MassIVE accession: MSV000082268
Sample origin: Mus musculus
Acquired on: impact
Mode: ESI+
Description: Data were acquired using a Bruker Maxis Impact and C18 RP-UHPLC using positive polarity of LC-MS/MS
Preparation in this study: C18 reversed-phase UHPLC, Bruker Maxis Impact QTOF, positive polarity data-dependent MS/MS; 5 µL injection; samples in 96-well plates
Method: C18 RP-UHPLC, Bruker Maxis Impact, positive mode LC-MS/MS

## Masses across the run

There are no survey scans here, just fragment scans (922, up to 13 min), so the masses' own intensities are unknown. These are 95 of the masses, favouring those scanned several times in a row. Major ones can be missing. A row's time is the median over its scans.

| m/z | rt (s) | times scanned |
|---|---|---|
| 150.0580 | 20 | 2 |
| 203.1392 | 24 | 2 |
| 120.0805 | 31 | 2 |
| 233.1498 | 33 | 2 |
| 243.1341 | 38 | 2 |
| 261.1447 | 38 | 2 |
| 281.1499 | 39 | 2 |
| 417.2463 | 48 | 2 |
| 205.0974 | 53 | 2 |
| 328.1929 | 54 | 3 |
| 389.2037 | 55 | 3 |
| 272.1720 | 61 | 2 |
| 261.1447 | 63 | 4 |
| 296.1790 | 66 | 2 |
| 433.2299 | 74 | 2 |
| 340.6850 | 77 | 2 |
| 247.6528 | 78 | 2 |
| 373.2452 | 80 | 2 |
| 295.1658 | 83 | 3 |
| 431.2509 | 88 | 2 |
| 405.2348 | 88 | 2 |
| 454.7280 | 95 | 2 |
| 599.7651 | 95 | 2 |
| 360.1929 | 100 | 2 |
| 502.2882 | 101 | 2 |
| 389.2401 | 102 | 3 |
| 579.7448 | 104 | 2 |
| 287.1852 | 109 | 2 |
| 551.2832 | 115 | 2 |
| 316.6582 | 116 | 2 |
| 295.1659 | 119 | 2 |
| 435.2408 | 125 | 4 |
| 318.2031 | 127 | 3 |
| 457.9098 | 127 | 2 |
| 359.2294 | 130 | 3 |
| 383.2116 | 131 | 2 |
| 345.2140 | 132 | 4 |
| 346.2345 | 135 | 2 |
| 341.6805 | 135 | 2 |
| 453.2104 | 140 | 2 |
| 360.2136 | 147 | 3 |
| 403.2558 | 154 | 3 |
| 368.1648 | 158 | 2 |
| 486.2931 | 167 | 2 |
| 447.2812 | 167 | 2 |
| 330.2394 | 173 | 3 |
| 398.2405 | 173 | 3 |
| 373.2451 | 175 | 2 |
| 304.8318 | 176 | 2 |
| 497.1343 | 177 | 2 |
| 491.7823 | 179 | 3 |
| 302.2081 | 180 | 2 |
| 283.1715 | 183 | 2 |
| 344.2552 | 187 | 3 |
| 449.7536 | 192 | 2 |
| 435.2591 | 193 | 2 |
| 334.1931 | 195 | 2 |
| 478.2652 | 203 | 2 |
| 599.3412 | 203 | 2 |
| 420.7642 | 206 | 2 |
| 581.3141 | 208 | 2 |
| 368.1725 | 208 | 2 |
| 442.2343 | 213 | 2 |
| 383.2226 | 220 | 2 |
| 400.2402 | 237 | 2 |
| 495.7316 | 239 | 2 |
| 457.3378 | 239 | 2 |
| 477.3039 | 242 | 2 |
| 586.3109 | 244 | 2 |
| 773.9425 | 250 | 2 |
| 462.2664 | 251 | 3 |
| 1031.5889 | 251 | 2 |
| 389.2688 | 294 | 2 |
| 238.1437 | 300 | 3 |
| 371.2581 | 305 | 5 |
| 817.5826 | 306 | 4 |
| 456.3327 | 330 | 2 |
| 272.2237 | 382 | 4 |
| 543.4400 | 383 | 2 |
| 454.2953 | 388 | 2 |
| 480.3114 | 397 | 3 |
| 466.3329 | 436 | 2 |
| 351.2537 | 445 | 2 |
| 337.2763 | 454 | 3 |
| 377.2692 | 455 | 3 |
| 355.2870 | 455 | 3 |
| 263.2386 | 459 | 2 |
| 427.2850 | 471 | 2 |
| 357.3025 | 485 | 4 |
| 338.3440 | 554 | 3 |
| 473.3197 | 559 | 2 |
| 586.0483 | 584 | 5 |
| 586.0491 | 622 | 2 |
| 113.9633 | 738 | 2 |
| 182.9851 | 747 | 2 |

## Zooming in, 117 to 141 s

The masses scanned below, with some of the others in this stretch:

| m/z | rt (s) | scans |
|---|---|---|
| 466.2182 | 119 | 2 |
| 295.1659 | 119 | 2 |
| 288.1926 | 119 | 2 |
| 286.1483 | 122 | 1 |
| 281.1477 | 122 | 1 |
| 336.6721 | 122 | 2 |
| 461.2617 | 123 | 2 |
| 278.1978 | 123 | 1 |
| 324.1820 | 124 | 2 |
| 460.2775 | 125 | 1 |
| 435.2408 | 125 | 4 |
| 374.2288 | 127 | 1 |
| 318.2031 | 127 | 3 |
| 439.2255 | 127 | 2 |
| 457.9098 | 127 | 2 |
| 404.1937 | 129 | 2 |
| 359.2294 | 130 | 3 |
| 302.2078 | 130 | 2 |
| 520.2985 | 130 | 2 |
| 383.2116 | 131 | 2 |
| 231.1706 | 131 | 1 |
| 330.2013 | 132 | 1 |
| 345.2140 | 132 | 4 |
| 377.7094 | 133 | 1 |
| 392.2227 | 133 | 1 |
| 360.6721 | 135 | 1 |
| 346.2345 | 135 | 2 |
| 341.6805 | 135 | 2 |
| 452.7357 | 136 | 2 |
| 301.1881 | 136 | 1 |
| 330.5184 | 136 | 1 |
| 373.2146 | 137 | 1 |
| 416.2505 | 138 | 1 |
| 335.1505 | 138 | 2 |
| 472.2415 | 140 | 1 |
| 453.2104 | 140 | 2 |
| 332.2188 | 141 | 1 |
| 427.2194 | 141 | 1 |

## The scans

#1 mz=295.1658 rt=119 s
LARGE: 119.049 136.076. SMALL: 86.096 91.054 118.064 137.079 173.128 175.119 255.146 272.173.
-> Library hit: H-Tyr-Leu-OH; C15H22N2O4; [M+H]+; CC(C)CC(NC(=O)C(N)Cc1ccc(O)cc1)C(=O)O. The spectrum does not separate it from H-Tyr-Ile-OH (CCC(C)C(NC(=O)C(N)Cc1ccc(O)cc1)C(=O)O). (Organic acids and derivatives / Carboxylic acids and derivatives).
Peak formulas, by exact mass: 86.096 C5H12N+ | 91.054 C7H7+ | 119.049 C8H7O+

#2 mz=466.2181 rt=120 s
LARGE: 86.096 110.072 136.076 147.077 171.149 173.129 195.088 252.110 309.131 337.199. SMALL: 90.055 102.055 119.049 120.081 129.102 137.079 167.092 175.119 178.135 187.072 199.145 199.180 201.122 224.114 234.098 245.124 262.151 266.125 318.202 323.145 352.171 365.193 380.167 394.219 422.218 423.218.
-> By mass alone: 102.055 C4H8NO2+, 90.055 C3H8NO2+, 86.096 C5H12N+. Often a marker: 86.096 (leucine or isoleucine immonium); isomers are possible.

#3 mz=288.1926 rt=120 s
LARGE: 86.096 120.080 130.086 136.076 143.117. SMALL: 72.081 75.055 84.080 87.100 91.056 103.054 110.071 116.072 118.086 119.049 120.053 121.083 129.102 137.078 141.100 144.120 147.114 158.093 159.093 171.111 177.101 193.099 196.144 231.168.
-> Likely formula C13H25N3O4 ([M+H]+, ion C13H26N3O4+). Estimated probability 0.97.
Peak formulas, by exact mass: 84.080 C5H10N+ | 86.096 C5H12N+ | 103.054 C8H7+ | 110.071 C5H8N3+ | 116.072 C5H10NO2+ | 119.049 C8H7O+ | 143.117 C7H15N2O+ | 177.101 C10H13N2O+ | 193.099 C10H13N2O2+
Structure candidates for C13H25N3O4 [M+H]+, most likely first: Gly-Ile-Val, CCC(C)C(NC(=O)CN)C(=O)NC(C(=O)O)C(C)C 0.08 | Gly-Leu-Val, CC(C)CC(NC(=O)CN)C(=O)NC(C(=O)O)C(C)C 0.05 | Leu-Gly-Val, CC(C)CC(N)C(=O)NCC(=O)NC(C(=O)O)C(C)C 0.04 | something else 0.83

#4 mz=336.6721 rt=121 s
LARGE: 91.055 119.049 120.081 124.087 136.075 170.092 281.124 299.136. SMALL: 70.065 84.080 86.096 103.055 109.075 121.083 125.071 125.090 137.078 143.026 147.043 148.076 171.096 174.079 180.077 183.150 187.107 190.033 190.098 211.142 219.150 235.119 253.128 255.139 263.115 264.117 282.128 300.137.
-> By mass alone: 86.096 C5H12N+, 70.065 C4H8N+.

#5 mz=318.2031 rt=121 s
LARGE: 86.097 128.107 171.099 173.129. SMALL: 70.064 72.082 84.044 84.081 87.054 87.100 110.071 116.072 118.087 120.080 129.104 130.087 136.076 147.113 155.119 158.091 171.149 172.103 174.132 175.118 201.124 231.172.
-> Likely formula C14H27N3O5 ([M+H]+, ion C14H28N3O5+). Estimated probability 0.95. Class: Carboxylic acids and derivatives.
Peak formulas, by exact mass: 86.097 C5H12N+ | 128.107 C7H14NO+ | 171.149 C9H19N2O+ | 173.129 C8H17N2O2+
Structure candidates for C14H27N3O5 [M+H]+, most likely first: Ser-Leu-Val, CC(C)CC(NC(=O)C(N)CO)C(=O)NC(C(=O)O)C(C)C 0.19 | Ser-Ile-Val, CCC(C)C(NC(=O)C(N)CO)C(=O)NC(C(=O)O)C(C)C 0.11 | something else 0.70

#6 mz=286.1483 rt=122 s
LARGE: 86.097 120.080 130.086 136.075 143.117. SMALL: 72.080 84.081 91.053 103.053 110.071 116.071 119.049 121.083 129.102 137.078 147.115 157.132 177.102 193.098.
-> By mass alone: 86.097 C5H12N+, 84.081 C5H10N+. Often a marker: 86.097 (leucine or isoleucine immonium); isomers are possible.

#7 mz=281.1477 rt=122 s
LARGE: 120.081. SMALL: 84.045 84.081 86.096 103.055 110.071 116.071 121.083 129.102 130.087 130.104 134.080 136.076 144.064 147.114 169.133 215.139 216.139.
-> Likely formula C14H20N2O4 ([M+H]+, ion C14H21N2O4+). Estimated probability 0.94. Class: Carboxylic acids and derivatives.
Peak formulas, by exact mass: 84.081 C5H10N+ | 86.096 C5H12N+ | 103.055 C8H7+ | 116.071 C5H10NO2+ | 134.080 C5H12NO3+ | 215.139 C10H19N2O3+
Structure candidates for C14H20N2O4 [M+H]+, most likely first: COC(=O)C(NC(=O)C(N)Cc1ccccc1)C(C)O (in silico) 0.21 | something else 0.79

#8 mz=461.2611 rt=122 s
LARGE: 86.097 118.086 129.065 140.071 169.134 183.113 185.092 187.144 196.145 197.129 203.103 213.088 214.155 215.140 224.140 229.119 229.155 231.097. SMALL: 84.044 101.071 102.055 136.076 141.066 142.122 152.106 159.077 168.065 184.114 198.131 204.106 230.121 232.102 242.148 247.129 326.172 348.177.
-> Ion formula probably C20H37N4O8+. Estimated probability 0.69.
Peak formulas, by exact mass: 84.044 C4H6NO+ | 86.097 C5H12N+ | 101.071 C4H9N2O+ | 102.055 C4H8NO2+ | 118.086 C5H12NO2+ | 129.065 C5H9N2O2+ | 140.071 C7H10NO2+ | 141.066 C6H9N2O2+ | 142.122 C8H16NO+ | 159.077 C6H11N2O3+ | 168.065 C8H10NO3+ | 169.134 C9H17N2O+ | 183.113 C9H15N2O2+ | 185.092 C8H13N2O3+ | 187.144 C9H19N2O2+ | 196.145 C10H18N3O+ | 197.129 C10H17N2O2+ | 203.103 C8H15N2O4+ | 213.088 C9H13N2O4+ | 214.155 C10H20N3O2+ | 215.140 C10H19N2O3+ | 224.140 C11H18N3O2+ | 229.119 C10H17N2O4+ | 229.155 C11H21N2O3+ | 231.097 C9H15N2O5+ | 242.148 C11H20N3O3+ | 247.129 C10H19N2O5+ | 326.172 C15H24N3O5+
Structure candidates for C20H36N4O8 [M+H]+, most likely first: CC(C)CC(N)C(=O)NC(C(=O)NC(CCC(=O)O)C(=O)NC(C(=O)O)C(C)C)C(C)O (in silico) 0.11 | CCC(C)C(N)C(=O)NC(C(=O)NC(CCC(=O)O)C(=O)NC(C(=O)O)C(C)C)C(C)O (in silico) 0.03 | something else 0.86

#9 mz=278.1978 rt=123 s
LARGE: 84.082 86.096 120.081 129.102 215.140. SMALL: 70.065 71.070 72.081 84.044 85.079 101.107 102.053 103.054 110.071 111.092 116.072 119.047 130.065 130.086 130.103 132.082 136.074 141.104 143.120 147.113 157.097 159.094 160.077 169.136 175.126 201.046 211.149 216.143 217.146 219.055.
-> By mass alone: 116.072 C5H10NO2+, 86.096 C5H12N+, 84.082 C5H10N+, 72.081 C4H10N+, 70.065 C4H8N+. Often a marker: 86.096 (leucine or isoleucine immonium), 84.082 (lysine or pipecolate immonium); isomers are possible.

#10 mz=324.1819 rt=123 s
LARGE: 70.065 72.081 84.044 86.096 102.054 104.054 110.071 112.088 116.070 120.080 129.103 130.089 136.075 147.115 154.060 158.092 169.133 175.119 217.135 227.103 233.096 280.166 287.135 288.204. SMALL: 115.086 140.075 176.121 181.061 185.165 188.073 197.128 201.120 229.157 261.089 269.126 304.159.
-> Mass differences fit HCl to 288.204. By mass alone: 116.070 C5H10NO2+, 115.086 C5H11N2O+, 102.054 C4H8NO2+, 86.096 C5H12N+, 72.081 C4H10N+, 70.065 C4H8N+. Often a marker: 86.096 (leucine or isoleucine immonium), 70.065 (proline immonium); isomers are possible.

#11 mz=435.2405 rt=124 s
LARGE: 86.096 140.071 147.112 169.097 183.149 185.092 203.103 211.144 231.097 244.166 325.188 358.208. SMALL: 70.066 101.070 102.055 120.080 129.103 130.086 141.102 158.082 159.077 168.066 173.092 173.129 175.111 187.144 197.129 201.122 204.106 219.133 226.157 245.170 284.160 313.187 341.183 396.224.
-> Probably not a sample metabolite as such: magnesium adduct ion, MgC15H38N3O8Na+. Estimated probability 0.59.

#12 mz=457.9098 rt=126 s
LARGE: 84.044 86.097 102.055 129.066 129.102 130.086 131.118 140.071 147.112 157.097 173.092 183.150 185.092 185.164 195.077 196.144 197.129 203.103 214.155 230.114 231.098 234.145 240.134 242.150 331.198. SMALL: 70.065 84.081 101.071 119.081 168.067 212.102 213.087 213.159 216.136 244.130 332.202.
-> By mass alone: 102.055 C4H8NO2+, 101.071 C4H9N2O+, 86.097 C5H12N+, 84.081 C5H10N+, 70.065 C4H8N+. Often a marker: 86.097 (leucine or isoleucine immonium); isomers are possible.

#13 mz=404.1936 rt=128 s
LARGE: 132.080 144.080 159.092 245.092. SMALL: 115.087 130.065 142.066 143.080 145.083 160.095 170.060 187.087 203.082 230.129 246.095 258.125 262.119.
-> Likely formula C19H25N5O5 ([M+H]+, ion C19H26N5O5+). Estimated probability 0.99. Class: Polypeptides.
Peak formulas, by exact mass: 115.087 C5H11N2O+ | 130.065 C9H8N+ | 132.080 C9H10N+ | 144.080 C10H10N+ | 159.092 C10H11N2+ | 170.060 C11H8NO+ | 187.087 C11H11N2O+ | 203.082 C11H11N2O2+ | 230.129 C13H16N3O+ | 245.092 C13H13N2O3+ | 262.119 C13H16N3O3+
Structure candidates for C19H25N5O5 [M+H]+, most likely first: CC(N)C(=O)NC(C)C(=O)NC(Cc1c[nH]c2ccccc12)C(=O)NCC(=O)O (in silico) 0.22 | something else 0.78

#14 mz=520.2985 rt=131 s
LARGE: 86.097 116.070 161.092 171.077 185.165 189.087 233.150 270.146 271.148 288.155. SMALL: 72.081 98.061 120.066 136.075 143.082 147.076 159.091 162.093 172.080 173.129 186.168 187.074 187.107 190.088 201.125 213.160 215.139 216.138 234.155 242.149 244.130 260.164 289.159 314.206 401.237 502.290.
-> [M+H]+ of C22H41N5O9; a weak lead is Seryl-Threonyl-Valyl-Leucyl-Threonine, CC(C)CC(NC(=O)C(NC(=O)C(NC(=O)C(N)CO)C(C)O)C(C)C)C(=O)NC(C(=O)O)C(C)O or something close to it. Estimated probability 0.51. Class: Carboxylic acids and derivatives.
Peak formulas, by exact mass: 72.081 C4H10N+ | 86.097 C5H12N+ | 116.070 C5H10NO2+ | 143.082 C6H11N2O2+ | 161.092 C6H13N2O3+ | 171.077 C7H11N2O3+ | 173.129 C8H17N2O2+ | 185.165 C10H21N2O+ | 189.087 C7H13N2O4+ | 201.125 C9H17N2O3+ | 213.160 C11H21N2O2+ | 215.139 C10H19N2O3+ | 233.150 C10H21N2O4+ | 242.149 C11H20N3O3+ | 244.130 C10H18N3O4+ | 288.155 C12H22N3O5+ | 401.237 C18H33N4O6+
Structure candidates for C22H41N5O9 [M+H]+, most likely first: Seryl-Threonyl-Valyl-Leucyl-Threonine, CC(C)CC(NC(=O)C(NC(=O)C(NC(=O)C(N)CO)C(C)O)C(C)C)C(=O)NC(C(=O)O)C(C)O 0.18 | something else 0.82

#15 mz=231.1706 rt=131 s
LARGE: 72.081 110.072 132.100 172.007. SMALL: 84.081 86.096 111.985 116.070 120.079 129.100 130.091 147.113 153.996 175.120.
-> Likely formula C11H22N2O3 ([M+H]+, ion C11H23N2O3+). Estimated probability 1.00. Class: Carboxylic acids and derivatives.
Peak formulas, by exact mass: 72.081 C4H10N+ | 84.081 C5H10N+ | 86.096 C5H12N+ | 116.070 C5H10NO2+ | 132.100 C6H14NO2+
Structure candidates for C11H22N2O3 [M+H]+, most likely first: Valylleucine, CC(C)CC(NC(=O)C(N)C(C)C)C(=O)O 0.11 | ValylIsoleucine, CCC(C)C(NC(=O)C(N)C(C)C)C(=O)O 0.05 | something else 0.84

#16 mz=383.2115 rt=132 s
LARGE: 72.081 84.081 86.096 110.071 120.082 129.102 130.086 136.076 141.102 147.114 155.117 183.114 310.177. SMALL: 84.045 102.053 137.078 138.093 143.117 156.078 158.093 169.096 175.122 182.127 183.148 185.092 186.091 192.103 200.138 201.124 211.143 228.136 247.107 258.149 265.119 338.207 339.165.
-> By mass alone: 102.053 C4H8NO2+, 86.096 C5H12N+, 84.081 C5H10N+, 72.081 C4H10N+. Often a marker: 86.096 (leucine or isoleucine immonium), 84.081 (lysine or pipecolate immonium); isomers are possible.

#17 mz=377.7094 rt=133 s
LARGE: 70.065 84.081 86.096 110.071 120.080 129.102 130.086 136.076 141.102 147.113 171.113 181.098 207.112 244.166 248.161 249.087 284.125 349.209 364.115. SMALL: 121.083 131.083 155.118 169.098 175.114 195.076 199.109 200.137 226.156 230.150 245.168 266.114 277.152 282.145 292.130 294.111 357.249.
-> By mass alone: 86.096 C5H12N+, 84.081 C5H10N+, 70.065 C4H8N+. Often a marker: 86.096 (leucine or isoleucine immonium), 84.081 (lysine or pipecolate immonium), 70.065 (proline immonium); isomers are possible.

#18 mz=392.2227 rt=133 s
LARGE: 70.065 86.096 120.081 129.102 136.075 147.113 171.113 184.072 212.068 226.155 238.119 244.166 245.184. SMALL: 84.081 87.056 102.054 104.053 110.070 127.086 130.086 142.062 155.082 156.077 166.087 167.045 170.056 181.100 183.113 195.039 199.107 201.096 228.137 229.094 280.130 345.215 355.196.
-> By mass alone: 102.054 C4H8NO2+, 87.056 C3H7N2O+, 86.096 C5H12N+, 84.081 C5H10N+, 70.065 C4H8N+. Often a marker: 70.065 (proline immonium); isomers are possible.

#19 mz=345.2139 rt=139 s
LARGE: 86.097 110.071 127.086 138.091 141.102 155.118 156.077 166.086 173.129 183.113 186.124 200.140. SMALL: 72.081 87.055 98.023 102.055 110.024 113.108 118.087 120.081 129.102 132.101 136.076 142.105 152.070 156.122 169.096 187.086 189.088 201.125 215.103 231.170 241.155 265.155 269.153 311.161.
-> Likely formula C15H28N4O5 ([M+H]+, ion C15H29N4O5+). Estimated probability 0.95.
Peak formulas, by exact mass: 72.081 C4H10N+ | 86.097 C5H12N+ | 87.055 C3H7N2O+ | 98.023 C4H4NO2+ | 102.055 C4H8NO2+ | 110.024 C5H4NO2+ | 110.071 C5H8N3+ | 113.108 C6H13N2+ | 118.087 C5H12NO2+ | 127.086 C6H11N2O+ | 132.101 C6H14NO2+ | 138.091 C8H12NO+ | 141.102 C7H13N2O+ | 152.070 C8H10NO2+ | 155.118 C8H15N2O+ | 156.077 C6H10N3O2+ | 166.086 C9H12NO2+ | 169.096 C8H13N2O2+ | 173.129 C8H17N2O2+ | 183.113 C9H15N2O2+ | 186.124 C8H16N3O2+ | 187.086 C11H11N2O+ | 189.088 C7H13N2O4+ | 200.140 C9H18N3O2+ | 201.125 C9H17N2O3+ | 215.103 C9H15N2O4+ | 231.170 C11H23N2O3+ | 241.155 C12H21N2O3+ | 265.155 C14H21N2O3+
Structure candidates for C15H28N4O5 [M+H]+, most likely first: Asn-Val-Leu, CC(C)CC(NC(=O)C(NC(=O)C(N)CC(N)=O)C(C)C)C(=O)O 0.19 | Asn-Val-Ile, CCC(C)C(NC(=O)C(NC(=O)C(N)CC(N)=O)C(C)C)C(=O)O 0.05 | something else 0.76

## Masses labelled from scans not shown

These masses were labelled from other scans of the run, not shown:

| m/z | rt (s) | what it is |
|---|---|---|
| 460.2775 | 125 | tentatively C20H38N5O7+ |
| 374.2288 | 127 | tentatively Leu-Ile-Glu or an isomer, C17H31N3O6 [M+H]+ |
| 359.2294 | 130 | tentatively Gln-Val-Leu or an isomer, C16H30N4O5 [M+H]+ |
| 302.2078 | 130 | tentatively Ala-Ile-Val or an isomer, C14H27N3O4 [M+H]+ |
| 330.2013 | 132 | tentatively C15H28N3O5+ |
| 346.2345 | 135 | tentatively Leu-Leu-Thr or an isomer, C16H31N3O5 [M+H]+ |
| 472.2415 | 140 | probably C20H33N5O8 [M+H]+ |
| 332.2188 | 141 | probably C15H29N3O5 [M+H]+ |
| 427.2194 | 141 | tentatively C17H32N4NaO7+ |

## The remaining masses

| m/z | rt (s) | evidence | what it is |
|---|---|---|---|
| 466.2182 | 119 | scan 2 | not assigned |
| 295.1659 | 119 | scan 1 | putatively H-Tyr-Leu-OH or an isomer, C15H22N2O4 [M+H]+ |
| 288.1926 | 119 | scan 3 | probably C13H25N3O4 [M+H]+ |
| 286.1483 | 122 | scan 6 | not assigned |
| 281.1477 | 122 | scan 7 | probably C14H20N2O4 [M+H]+ |
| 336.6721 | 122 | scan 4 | not assigned |
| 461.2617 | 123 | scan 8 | tentatively C20H37N4O8+ |
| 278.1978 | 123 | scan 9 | not assigned |
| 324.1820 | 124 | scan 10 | not assigned |
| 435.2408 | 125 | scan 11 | probably a magnesium adduct ion |
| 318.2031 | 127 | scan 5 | probably C14H27N3O5 [M+H]+ |
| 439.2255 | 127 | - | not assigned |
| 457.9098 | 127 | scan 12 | not assigned |
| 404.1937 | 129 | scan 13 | probably C19H25N5O5 [M+H]+ |
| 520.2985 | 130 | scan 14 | tentatively Seryl-Threonyl-Valyl-Leucyl-Threonine or an isomer, C22H41N5O9 [M+H]+ |
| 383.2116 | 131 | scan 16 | not assigned |
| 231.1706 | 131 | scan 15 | probably C11H22N2O3 [M+H]+ |
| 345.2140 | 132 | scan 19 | probably C15H28N4O5 [M+H]+ |
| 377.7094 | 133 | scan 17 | not assigned |
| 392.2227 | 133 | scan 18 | not assigned |
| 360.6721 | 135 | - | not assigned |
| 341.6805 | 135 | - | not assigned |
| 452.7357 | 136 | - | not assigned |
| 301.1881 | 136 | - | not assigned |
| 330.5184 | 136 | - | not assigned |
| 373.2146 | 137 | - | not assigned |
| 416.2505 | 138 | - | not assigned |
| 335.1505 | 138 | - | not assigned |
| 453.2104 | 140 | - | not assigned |